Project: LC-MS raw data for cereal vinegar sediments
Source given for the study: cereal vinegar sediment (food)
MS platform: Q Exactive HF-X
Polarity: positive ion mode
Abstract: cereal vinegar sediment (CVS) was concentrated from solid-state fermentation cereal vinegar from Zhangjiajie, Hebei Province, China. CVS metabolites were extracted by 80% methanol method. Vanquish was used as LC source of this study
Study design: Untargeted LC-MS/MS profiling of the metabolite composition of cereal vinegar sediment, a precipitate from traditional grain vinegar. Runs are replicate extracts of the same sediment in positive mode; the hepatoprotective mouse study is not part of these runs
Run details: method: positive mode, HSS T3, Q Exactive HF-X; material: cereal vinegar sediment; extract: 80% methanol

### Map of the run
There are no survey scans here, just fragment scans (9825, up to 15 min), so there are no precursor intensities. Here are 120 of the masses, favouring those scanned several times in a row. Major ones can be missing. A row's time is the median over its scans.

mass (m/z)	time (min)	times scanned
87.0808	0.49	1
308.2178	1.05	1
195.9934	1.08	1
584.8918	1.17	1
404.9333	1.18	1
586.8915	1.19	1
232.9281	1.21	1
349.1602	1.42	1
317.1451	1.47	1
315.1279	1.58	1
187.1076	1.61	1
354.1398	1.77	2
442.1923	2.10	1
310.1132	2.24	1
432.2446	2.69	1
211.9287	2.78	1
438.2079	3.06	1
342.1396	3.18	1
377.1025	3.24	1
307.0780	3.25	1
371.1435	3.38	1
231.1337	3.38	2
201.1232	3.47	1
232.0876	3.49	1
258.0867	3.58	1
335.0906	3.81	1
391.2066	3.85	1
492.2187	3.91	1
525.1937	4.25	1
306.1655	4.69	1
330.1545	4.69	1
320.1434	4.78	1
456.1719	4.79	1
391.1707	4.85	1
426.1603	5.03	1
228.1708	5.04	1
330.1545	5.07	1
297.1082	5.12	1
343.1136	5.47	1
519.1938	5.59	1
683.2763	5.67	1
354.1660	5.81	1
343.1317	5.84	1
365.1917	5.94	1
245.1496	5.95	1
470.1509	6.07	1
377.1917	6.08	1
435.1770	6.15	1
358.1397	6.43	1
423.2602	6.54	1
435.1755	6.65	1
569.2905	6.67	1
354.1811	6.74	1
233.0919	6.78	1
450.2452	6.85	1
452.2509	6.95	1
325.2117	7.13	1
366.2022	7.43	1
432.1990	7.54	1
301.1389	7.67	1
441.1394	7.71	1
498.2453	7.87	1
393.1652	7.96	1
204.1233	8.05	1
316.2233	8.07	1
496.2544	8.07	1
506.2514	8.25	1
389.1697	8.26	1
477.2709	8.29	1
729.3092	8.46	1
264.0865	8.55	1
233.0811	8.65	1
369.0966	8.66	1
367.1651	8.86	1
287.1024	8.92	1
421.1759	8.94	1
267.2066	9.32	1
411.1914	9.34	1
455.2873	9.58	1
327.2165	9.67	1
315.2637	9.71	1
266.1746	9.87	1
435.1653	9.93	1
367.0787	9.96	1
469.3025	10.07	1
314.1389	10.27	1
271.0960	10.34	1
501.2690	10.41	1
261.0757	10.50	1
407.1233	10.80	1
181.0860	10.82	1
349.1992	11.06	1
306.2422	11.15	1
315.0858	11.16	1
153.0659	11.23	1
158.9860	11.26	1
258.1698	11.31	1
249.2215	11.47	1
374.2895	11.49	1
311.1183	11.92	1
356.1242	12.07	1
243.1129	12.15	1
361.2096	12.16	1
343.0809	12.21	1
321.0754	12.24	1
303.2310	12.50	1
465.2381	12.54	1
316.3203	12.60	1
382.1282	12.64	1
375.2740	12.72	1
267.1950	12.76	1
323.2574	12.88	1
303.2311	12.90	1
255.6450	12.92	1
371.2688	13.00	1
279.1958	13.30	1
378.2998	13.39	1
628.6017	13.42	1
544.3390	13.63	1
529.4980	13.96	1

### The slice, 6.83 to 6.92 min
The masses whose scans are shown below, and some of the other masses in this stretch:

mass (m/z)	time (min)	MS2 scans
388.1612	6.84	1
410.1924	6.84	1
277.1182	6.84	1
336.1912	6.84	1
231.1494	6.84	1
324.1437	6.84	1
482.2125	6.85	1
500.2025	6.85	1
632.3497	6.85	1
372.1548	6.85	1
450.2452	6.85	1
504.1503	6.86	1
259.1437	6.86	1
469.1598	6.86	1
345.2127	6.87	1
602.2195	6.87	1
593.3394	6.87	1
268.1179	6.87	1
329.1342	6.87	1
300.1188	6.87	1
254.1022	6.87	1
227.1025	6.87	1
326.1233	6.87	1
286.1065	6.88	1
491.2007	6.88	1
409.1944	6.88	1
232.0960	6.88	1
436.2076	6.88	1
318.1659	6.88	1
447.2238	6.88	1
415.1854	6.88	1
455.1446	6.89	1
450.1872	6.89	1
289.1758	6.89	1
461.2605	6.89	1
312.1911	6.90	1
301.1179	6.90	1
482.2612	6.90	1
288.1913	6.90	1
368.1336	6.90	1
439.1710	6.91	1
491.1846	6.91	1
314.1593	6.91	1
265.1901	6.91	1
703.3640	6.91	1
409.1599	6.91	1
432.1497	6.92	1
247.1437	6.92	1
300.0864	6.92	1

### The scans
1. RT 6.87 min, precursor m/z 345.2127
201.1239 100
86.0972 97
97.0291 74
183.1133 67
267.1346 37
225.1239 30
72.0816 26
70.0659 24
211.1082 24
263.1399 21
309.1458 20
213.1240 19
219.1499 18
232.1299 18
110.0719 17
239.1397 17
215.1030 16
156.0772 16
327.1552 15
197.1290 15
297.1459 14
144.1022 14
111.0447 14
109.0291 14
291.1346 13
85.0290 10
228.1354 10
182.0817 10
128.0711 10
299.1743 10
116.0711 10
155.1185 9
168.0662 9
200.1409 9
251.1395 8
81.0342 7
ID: Best ion formula, uncertain: C15H29N4O5+. This scan alone may not settle the call.
Possible structures for C15H28N4O5 [M+H]+ (probability):
Val-Asn-Ile, CCC(C)C(NC(=O)C(CC(N)=O)NC(=O)C(N)C(C)C)C(=O)O (13%)
Val-Asn-Leu, CC(C)CC(NC(=O)C(CC(N)=O)NC(=O)C(N)C(C)C)C(=O)O (5%)
not listed (82%)
Annotated peaks:
70.0659 = C4H8N+
72.0816 = C4H10N+
81.0342 = C5H5O+
85.0290 = C4H5O2+
86.0972 = C5H12N+
97.0291 = C5H5O2+
109.0291 = C6H5O2+
110.0719 = C5H8N3+
111.0447 = C6H7O2+
116.0711 = C5H10NO2+
128.0711 = C6H10NO2+
144.1022 = C7H14NO2+
155.1185 = C8H15N2O+
156.0772 = C6H10N3O2+
168.0662 = C8H10NO3+
182.0817 = C9H12NO3+
183.1133 = C9H15N2O2+
197.1290 = C10H17N2O2+
200.1409 = C9H18N3O2+
201.1239 = C9H17N2O3+
211.1082 = C10H15N2O3+
213.1240 = C10H17N2O3+
215.1030 = C9H15N2O4+
219.1499 = C13H19N2O+
225.1239 = C11H17N2O3+
228.1354 = C10H18N3O3+
232.1299 = C9H18N3O4+
239.1397 = C12H19N2O3+
251.1395 = C13H19N2O3+
263.1399 = C14H19N2O3+
267.1346 = C13H19N2O4+

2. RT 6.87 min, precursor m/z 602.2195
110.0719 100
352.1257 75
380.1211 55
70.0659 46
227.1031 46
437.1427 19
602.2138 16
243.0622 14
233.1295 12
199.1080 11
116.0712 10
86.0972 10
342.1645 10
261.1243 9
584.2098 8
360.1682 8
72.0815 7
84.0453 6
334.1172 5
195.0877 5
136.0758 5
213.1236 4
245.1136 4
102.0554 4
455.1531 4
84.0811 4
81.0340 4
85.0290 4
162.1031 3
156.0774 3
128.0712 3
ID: Formula candidates: C25H36N3O14+, score 0.15. By mass alone: 116.0712 C5H10NO2+, 110.0719 C5H8N3+, 86.0972 C5H12N+, 84.0453 C4H6NO+, 72.0815 C4H10N+, 70.0659 C4H8N+. Commonly read as 110.0719 (histidine immonium), 70.0659 (proline immonium), though other structures fit.

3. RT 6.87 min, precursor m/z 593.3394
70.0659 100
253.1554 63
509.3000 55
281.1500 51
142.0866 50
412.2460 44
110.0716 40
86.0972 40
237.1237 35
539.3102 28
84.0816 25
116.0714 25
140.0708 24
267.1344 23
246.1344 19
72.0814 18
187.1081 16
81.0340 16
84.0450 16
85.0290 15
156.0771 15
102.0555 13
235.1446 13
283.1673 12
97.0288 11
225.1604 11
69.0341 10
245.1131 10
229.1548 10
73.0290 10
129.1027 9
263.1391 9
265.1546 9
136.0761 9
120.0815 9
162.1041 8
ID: Neutral losses: 3 H2O to 539.3102. By mass alone: 156.0771 C6H10N3O2+, 142.0866 C7H12NO2+, 136.0761 C8H10NO+, 129.1027 C6H13N2O+, 120.0815 C8H10N+, 116.0714 C5H10NO2+, 110.0716 C5H8N3+, 102.0555 C4H8NO2+, 97.0288 C5H5O2+, 86.0972 C5H12N+, 85.0290 C4H5O2+, 84.0816 C5H10N+, 84.0450 C4H6NO+, 81.0340 C5H5O+, 73.0290 C3H5O2+, 72.0814 C4H10N+, 70.0659 C4H8N+, 69.0341 C4H5O+. Commonly read as 110.0716 (histidine immonium), 86.0972 (leucine or isoleucine immonium), 84.0816 (lysine or pipecolate immonium), though other structures fit.

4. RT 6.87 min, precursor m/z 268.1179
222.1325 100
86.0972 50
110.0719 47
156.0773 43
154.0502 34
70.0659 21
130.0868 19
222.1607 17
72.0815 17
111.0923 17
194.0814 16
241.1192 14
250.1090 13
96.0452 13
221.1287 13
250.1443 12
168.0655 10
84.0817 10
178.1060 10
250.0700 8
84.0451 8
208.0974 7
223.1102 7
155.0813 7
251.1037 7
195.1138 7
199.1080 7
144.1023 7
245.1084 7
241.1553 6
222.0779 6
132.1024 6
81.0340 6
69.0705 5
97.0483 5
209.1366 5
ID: Composition C13H18NO5+; not identified further. This ion alone may not settle the call.

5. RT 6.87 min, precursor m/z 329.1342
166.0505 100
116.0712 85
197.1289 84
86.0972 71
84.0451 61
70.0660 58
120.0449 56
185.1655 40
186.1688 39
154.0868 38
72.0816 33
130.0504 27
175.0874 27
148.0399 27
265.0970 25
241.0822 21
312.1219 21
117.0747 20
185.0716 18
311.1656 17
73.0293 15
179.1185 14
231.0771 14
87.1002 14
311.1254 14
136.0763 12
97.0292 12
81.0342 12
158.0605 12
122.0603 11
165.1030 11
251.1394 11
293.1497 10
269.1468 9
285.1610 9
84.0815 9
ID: C14H21N2O7+ fits the precursor's mass; [M+H]+ of C14H20N2O7. Structure not assigned.
Annotated peaks:
70.0660 = C4H8N+
72.0816 = C4H10N+
73.0293 = C3H5O2+
81.0342 = C5H5O+
84.0451 = C4H6NO+
84.0815 = C5H10N+
86.0972 = C5H12N+
97.0292 = C5H5O2+
116.0712 = C5H10NO2+
120.0449 = C7H6NO+
122.0603 = C7H8NO+
130.0504 = C5H8NO3+
136.0763 = C8H10NO+
148.0399 = C8H6NO2+
154.0868 = C8H12NO2+
158.0605 = C10H8NO+
165.1030 = C9H13N2O+
166.0505 = C8H8NO3+
175.0874 = C10H11N2O+
179.1185 = C10H15N2O+
185.0716 = C11H9N2O+
197.1289 = C10H17N2O2+
231.0771 = C12H11N2O3+
241.0822 = C10H13N2O5+ (C4H8O2 lost)
251.1394 = C13H19N2O3+ (CH2O4 lost)
311.1254 = C14H19N2O6+ (H2O lost)

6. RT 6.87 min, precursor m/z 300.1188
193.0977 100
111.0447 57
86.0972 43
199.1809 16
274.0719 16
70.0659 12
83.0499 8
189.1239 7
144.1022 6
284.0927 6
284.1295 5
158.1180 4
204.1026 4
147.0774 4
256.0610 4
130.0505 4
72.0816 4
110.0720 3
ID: Formula candidates: C12H18N3O6+, score 0.57. If right, neutral C12H17N3O6, [M+H]+. If C12H18N3O6+: fragment formulas: 193.0977 C10H13N2O2+, 158.1180 C8H16NO2+, 144.1022 C7H14NO2+, 111.0447 C6H7O2+, 86.0972 C5H12N+, 83.0499 C5H7O+, 70.0659 C4H8N+.

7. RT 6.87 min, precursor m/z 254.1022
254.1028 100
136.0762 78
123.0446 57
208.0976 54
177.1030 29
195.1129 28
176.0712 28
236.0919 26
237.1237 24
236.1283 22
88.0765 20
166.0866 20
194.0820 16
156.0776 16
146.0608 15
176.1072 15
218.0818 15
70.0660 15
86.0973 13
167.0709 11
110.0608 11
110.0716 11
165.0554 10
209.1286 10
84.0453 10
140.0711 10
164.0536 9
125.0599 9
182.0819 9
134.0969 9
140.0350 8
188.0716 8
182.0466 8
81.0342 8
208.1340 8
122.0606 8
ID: Ion C12H16NO5+, likely [M+H]+ of C12H15NO5; structure open. Class: Carboxylic acids and derivatives.
Annotated peaks:
70.0660 = C4H8N+
81.0342 = C5H5O+
84.0453 = C4H6NO+
86.0973 = C5H12N+
88.0765 = C4H10NO+
110.0608 = C6H8NO+
122.0606 = C7H8NO+
123.0446 = C7H7O2+
125.0599 = C7H9O2+
134.0969 = C9H12N+
136.0762 = C8H10NO+
140.0350 = C6H6NO3+
140.0711 = C7H10NO2+
146.0608 = C9H8NO+
165.0554 = C9H9O3+ (C3H7NO2 lost)
166.0866 = C9H12NO2+ (C3H4O3 lost)
167.0709 = C9H11O3+ (C3H5NO2 lost)
176.0712 = C10H10NO2+ (C2H6O3 lost)
176.1072 = C11H14NO+ (CH2O4 lost)
182.0819 = C9H12NO3+ (C3H4O2 lost)
188.0716 = C11H10NO2+
194.0820 = C10H12NO3+ (C2H4O2 lost)
208.0976 = C11H14NO3+ (CH2O2 lost)
218.0818 = C12H12NO3+ (2 H2O lost)
236.0919 = C12H14NO4+ (H2O lost)
254.1028 = precursor

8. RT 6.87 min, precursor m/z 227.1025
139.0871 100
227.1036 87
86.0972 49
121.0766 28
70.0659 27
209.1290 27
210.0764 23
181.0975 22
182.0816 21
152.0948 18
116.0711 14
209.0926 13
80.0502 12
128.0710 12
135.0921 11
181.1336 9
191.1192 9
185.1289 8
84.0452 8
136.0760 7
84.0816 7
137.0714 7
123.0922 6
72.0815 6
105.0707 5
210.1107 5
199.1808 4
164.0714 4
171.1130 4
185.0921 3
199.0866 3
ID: Composition C10H15N2O4+; not identified further. Class: Carboxylic acids and derivatives.
Annotated peaks:
70.0659 = C4H8N+
72.0815 = C4H10N+
80.0502 = C5H6N+
84.0452 = C4H6NO+
84.0816 = C5H10N+
86.0972 = C5H12N+
105.0707 = C8H9+
116.0711 = C5H10NO2+
121.0766 = C7H9N2+
123.0922 = C7H11N2+
128.0710 = C6H10NO2+ (C4H5NO2 lost)
135.0921 = C8H11N2+ (C2H4O4 lost)
136.0760 = C8H10NO+ (C2H5NO3 lost)
137.0714 = C7H9N2O+ (C3H6O3 lost)
139.0871 = C7H11N2O+ (C3H4O3 lost)
152.0948 = C8H12N2O+•
164.0714 = C9H10NO2+ (CH5NO2 lost)
181.0975 = C9H13N2O2+ (CH2O2 lost)
182.0816 = C9H12NO3+ (CH3NO lost)
209.0926 = C10H13N2O3+ (H2O lost)
210.0764 = C10H12NO4+ (NH3 lost)
227.1036 = precursor

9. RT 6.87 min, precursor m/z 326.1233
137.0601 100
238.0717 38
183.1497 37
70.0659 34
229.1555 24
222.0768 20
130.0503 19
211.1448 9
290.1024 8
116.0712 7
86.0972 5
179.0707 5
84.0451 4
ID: Ion C15H20NO7+, likely [M+H]+ of C15H19NO7; structure open.
Annotated peaks:
70.0659 = C4H8N+
84.0451 = C4H6NO+
86.0972 = C5H12N+
116.0712 = C5H10NO2+
130.0503 = C5H8NO3+
137.0601 = C8H9O2+
179.0707 = C10H11O3+
222.0768 = C11H12NO4+
238.0717 = C11H12NO5+ (C4H8O2 lost)

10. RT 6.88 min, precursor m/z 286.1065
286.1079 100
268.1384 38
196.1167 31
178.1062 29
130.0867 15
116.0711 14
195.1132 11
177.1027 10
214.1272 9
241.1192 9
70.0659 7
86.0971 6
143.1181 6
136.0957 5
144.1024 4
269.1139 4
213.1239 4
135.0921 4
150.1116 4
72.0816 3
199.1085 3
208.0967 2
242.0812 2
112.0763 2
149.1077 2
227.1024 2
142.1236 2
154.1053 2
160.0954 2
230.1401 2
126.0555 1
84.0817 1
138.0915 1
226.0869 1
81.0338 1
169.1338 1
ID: Best ion formula, uncertain: C16H16NO4+. This ion alone may not settle the call.

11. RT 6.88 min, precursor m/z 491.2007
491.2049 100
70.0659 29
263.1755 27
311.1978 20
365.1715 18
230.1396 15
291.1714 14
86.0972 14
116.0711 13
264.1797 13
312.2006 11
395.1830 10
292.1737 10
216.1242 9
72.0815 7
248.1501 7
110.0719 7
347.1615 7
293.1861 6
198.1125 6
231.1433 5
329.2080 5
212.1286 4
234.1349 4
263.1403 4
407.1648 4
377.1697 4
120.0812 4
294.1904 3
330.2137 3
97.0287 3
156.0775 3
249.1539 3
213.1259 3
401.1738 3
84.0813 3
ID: By mass alone: 156.0775 C6H10N3O2+, 120.0812 C8H10N+, 116.0711 C5H10NO2+, 110.0719 C5H8N3+, 97.0287 C5H5O2+, 86.0972 C5H12N+, 84.0813 C5H10N+, 72.0815 C4H10N+, 70.0659 C4H8N+. Commonly read as 110.0719 (histidine immonium), 86.0972 (leucine or isoleucine immonium), 70.0659 (proline immonium), though other structures fit.

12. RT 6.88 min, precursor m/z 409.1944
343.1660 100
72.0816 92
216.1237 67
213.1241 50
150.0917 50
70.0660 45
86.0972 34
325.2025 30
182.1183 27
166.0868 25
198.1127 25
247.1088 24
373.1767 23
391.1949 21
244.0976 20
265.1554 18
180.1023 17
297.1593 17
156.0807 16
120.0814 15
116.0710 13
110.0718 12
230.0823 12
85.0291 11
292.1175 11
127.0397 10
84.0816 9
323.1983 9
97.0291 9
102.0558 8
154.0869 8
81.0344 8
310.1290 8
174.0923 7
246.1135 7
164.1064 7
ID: Formula candidates: C19H26N6NaO3+, score 0.21. By mass alone: 154.0869 C8H12NO2+, 150.0917 C9H12NO+, 127.0397 C6H7O3+, 120.0814 C8H10N+, 116.0710 C5H10NO2+, 110.0718 C5H8N3+, 102.0558 C4H8NO2+, 97.0291 C5H5O2+, 86.0972 C5H12N+, 85.0291 C4H5O2+, 84.0816 C5H10N+, 81.0344 C5H5O+, 72.0816 C4H10N+, 70.0660 C4H8N+. Commonly read as 86.0972 (leucine or isoleucine immonium), 70.0660 (proline immonium), though other structures fit.

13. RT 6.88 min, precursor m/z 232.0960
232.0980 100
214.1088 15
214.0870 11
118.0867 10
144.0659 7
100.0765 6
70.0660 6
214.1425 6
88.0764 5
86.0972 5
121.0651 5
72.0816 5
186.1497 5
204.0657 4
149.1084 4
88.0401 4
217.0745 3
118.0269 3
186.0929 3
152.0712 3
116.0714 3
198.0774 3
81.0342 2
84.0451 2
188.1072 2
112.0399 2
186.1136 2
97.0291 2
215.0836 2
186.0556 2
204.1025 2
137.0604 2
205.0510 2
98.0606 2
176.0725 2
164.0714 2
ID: Best ion formula, uncertain: C13H14NO3+. This scan alone may not settle the call.

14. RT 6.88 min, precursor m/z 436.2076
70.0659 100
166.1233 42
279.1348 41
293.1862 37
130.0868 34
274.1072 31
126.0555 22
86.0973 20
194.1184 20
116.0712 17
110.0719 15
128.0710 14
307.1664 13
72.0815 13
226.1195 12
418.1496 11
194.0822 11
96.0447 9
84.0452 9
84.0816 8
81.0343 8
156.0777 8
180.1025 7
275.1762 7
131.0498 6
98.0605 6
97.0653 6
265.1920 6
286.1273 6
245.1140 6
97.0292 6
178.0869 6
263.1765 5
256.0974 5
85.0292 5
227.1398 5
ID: Ion C21H30N3O7+, likely [M+H]+ of C21H29N3O7; structure open.
Annotated peaks:
70.0659 = C4H8N+
72.0815 = C4H10N+
81.0343 = C5H5O+
84.0452 = C4H6NO+
84.0816 = C5H10N+
85.0292 = C4H5O2+
86.0973 = C5H12N+
96.0447 = C5H6NO+
97.0292 = C5H5O2+
97.0653 = C6H9O+
98.0605 = C5H8NO+
110.0719 = C5H8N3+
116.0712 = C5H10NO2+
126.0555 = C6H8NO2+
128.0710 = C6H10NO2+
130.0868 = C6H12NO2+
131.0498 = C9H7O+
156.0777 = C6H10N3O2+
166.1233 = C10H16NO+
178.0869 = C10H12NO2+
180.1025 = C10H14NO2+
194.0822 = C10H12NO3+
194.1184 = C11H16NO2+
226.1195 = C10H16N3O3+
227.1398 = C11H19N2O3+
245.1140 = C10H17N2O5+
256.0974 = C15H14NO3+
263.1765 = C15H23N2O2+
265.1920 = C15H25N2O2+
275.1762 = C16H23N2O2+
279.1348 = C14H19N2O4+
293.1862 = C16H25N2O3+
307.1664 = C16H23N2O4+

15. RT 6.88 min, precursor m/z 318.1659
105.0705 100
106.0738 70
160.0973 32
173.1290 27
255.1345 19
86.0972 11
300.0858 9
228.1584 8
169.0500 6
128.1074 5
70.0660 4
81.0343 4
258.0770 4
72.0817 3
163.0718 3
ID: Best ion formula, uncertain: C13H24N3O6+. This ion alone may not settle the call.
Annotated peaks:
70.0660 = C4H8N+
81.0343 = C5H5O+
86.0972 = C5H12N+
105.0705 = C8H9+
128.1074 = C7H14NO+
160.0973 = C7H14NO3+
169.0500 = C8H9O4+
173.1290 = C8H17N2O2+
255.1345 = C12H19N2O4+ (CH5NO2 lost)

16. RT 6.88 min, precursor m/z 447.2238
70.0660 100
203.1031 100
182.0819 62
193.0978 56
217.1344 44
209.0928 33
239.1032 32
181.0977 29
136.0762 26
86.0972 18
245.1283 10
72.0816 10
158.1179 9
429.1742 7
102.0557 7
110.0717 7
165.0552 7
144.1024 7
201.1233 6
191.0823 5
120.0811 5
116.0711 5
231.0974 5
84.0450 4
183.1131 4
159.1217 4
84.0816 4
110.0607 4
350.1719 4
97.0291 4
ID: Ion C22H31N4O6+, likely [M+H]+ of C22H30N4O6; structure open. Class: Polypeptides.
Annotated peaks:
70.0660 = C4H8N+
72.0816 = C4H10N+
84.0450 = C4H6NO+
86.0972 = C5H12N+
102.0557 = C4H8NO2+
110.0717 = C5H8N3+
116.0711 = C5H10NO2+
120.0811 = C8H10N+
136.0762 = C8H10NO+
144.1024 = C7H14NO2+
158.1179 = C8H16NO2+
165.0552 = C9H9O3+
181.0977 = C9H13N2O2+
182.0819 = C9H12NO3+
183.1131 = C9H15N2O2+
191.0823 = C10H11N2O2+
193.0978 = C10H13N2O2+
201.1233 = C9H17N2O3+
203.1031 = C8H15N2O4+
209.0928 = C10H13N2O3+
217.1344 = C13H17N2O+
239.1032 = C11H15N2O4+

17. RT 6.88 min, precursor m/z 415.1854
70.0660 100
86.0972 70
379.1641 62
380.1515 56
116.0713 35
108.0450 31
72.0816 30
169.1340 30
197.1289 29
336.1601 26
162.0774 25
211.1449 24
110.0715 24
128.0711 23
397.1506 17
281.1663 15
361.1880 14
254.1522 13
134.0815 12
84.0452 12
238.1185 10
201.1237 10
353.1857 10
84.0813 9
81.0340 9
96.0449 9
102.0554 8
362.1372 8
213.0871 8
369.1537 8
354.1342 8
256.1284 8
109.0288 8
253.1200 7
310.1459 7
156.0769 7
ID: By mass alone: 156.0769 C6H10N3O2+, 134.0815 C5H12NO3+, 128.0711 C6H10NO2+, 116.0713 C5H10NO2+, 110.0715 C5H8N3+, 109.0288 C6H5O2+, 108.0450 C6H6NO+, 102.0554 C4H8NO2+, 96.0449 C5H6NO+, 86.0972 C5H12N+, 84.0813 C5H10N+, 84.0452 C4H6NO+, 81.0340 C5H5O+, 72.0816 C4H10N+, 70.0660 C4H8N+. Commonly read as 110.0715 (histidine immonium), 86.0972 (leucine or isoleucine immonium), 70.0660 (proline immonium), though other structures fit.

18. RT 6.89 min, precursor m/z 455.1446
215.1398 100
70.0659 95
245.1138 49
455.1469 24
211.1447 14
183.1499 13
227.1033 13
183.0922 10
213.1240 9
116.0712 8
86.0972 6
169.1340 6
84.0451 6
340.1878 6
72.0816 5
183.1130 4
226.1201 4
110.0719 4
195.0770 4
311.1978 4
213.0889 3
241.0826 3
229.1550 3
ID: Best ion formula, uncertain: C21H24N2NaO8+. This ion alone may not settle the call.
Annotated peaks:
70.0659 = C4H8N+
72.0816 = C4H10N+
84.0451 = C4H6NO+
86.0972 = C5H12N+
116.0712 = C5H10NO2+
169.1340 = C9H17N2O+
183.0922 = C12H11N2+
183.1130 = C9H15N2O2+
183.1499 = C10H19N2O+
211.1447 = C11H19N2O2+
213.1240 = C10H17N2O3+
215.1398 = C10H19N2O3+
227.1033 = C10H15N2O4+
245.1138 = C10H17N2O5+
455.1469 = precursor

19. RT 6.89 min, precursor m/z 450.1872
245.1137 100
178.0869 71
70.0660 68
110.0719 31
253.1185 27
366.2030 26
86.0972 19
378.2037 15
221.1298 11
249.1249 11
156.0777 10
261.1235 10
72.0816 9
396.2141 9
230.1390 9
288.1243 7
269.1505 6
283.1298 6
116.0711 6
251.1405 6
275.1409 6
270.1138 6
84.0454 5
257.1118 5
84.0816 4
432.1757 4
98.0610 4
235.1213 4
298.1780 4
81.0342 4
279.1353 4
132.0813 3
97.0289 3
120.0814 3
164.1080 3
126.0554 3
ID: Ion C21H28N3O8+, likely [M+H]+ of C21H27N3O8; structure open.
Annotated peaks:
70.0660 = C4H8N+
72.0816 = C4H10N+
84.0454 = C4H6NO+
84.0816 = C5H10N+
86.0972 = C5H12N+
110.0719 = C5H8N3+
116.0711 = C5H10NO2+
156.0777 = C6H10N3O2+
178.0869 = C10H12NO2+
221.1298 = C12H17N2O2+
230.1390 = C11H20NO4+
245.1137 = C10H17N2O5+
249.1249 = C13H17N2O3+
251.1405 = C13H19N2O3+
253.1185 = C12H17N2O4+
261.1235 = C14H17N2O3+
269.1505 = C13H21N2O4+
270.1138 = C16H16NO3+
275.1409 = C15H19N2O3+
283.1298 = C13H19N2O5+
288.1243 = C16H18NO4+
366.2030 = C18H28N3O5+ (C3O3 lost)
378.2037 = C19H28N3O5+ (C2O3 lost)

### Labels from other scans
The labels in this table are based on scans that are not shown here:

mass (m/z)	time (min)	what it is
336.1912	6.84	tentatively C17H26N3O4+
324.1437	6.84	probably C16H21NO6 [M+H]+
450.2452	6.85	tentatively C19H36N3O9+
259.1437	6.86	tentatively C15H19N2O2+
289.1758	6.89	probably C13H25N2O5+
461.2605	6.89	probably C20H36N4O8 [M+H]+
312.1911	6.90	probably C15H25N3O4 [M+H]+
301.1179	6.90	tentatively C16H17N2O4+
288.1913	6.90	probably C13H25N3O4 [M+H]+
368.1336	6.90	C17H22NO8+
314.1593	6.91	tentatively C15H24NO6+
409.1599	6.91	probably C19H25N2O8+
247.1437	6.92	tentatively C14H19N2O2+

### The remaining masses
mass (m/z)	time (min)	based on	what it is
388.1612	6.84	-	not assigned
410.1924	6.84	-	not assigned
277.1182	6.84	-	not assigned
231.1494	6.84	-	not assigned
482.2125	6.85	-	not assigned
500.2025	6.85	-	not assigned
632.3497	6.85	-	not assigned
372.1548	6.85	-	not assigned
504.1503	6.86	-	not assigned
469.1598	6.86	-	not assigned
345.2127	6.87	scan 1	tentatively C15H29N4O5+
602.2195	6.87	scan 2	not assigned
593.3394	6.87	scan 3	not assigned
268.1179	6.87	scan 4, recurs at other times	probably C13H18NO5+ (perhaps background, or a peak's tail)
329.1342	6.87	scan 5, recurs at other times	probably C14H20N2O7 [M+H]+ (perhaps background, or a peak's tail)
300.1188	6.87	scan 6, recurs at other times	not assigned (perhaps background, or a peak's tail)
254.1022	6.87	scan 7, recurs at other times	probably C12H15NO5 [M+H]+ (perhaps background, or a peak's tail)
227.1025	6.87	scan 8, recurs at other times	C10H15N2O4+ (perhaps background, or a peak's tail)
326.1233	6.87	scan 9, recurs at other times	probably C15H19NO7 [M+H]+ (perhaps background, or a peak's tail)
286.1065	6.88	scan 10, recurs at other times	tentatively C16H16NO4+ (perhaps background, or a peak's tail)
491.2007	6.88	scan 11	not assigned
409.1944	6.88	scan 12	not assigned
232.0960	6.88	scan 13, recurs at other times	tentatively C13H14NO3+ (perhaps background, or a peak's tail)
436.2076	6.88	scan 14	probably C21H29N3O7 [M+H]+
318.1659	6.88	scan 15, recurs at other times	tentatively C13H24N3O6+ (perhaps background, or a peak's tail)
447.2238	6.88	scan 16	probably C22H30N4O6 [M+H]+
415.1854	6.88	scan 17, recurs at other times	not assigned (perhaps background, or a peak's tail)
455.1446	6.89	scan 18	tentatively C21H24N2NaO8+
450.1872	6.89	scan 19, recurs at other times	probably C21H27N3O8 [M+H]+ (perhaps background, or a peak's tail)
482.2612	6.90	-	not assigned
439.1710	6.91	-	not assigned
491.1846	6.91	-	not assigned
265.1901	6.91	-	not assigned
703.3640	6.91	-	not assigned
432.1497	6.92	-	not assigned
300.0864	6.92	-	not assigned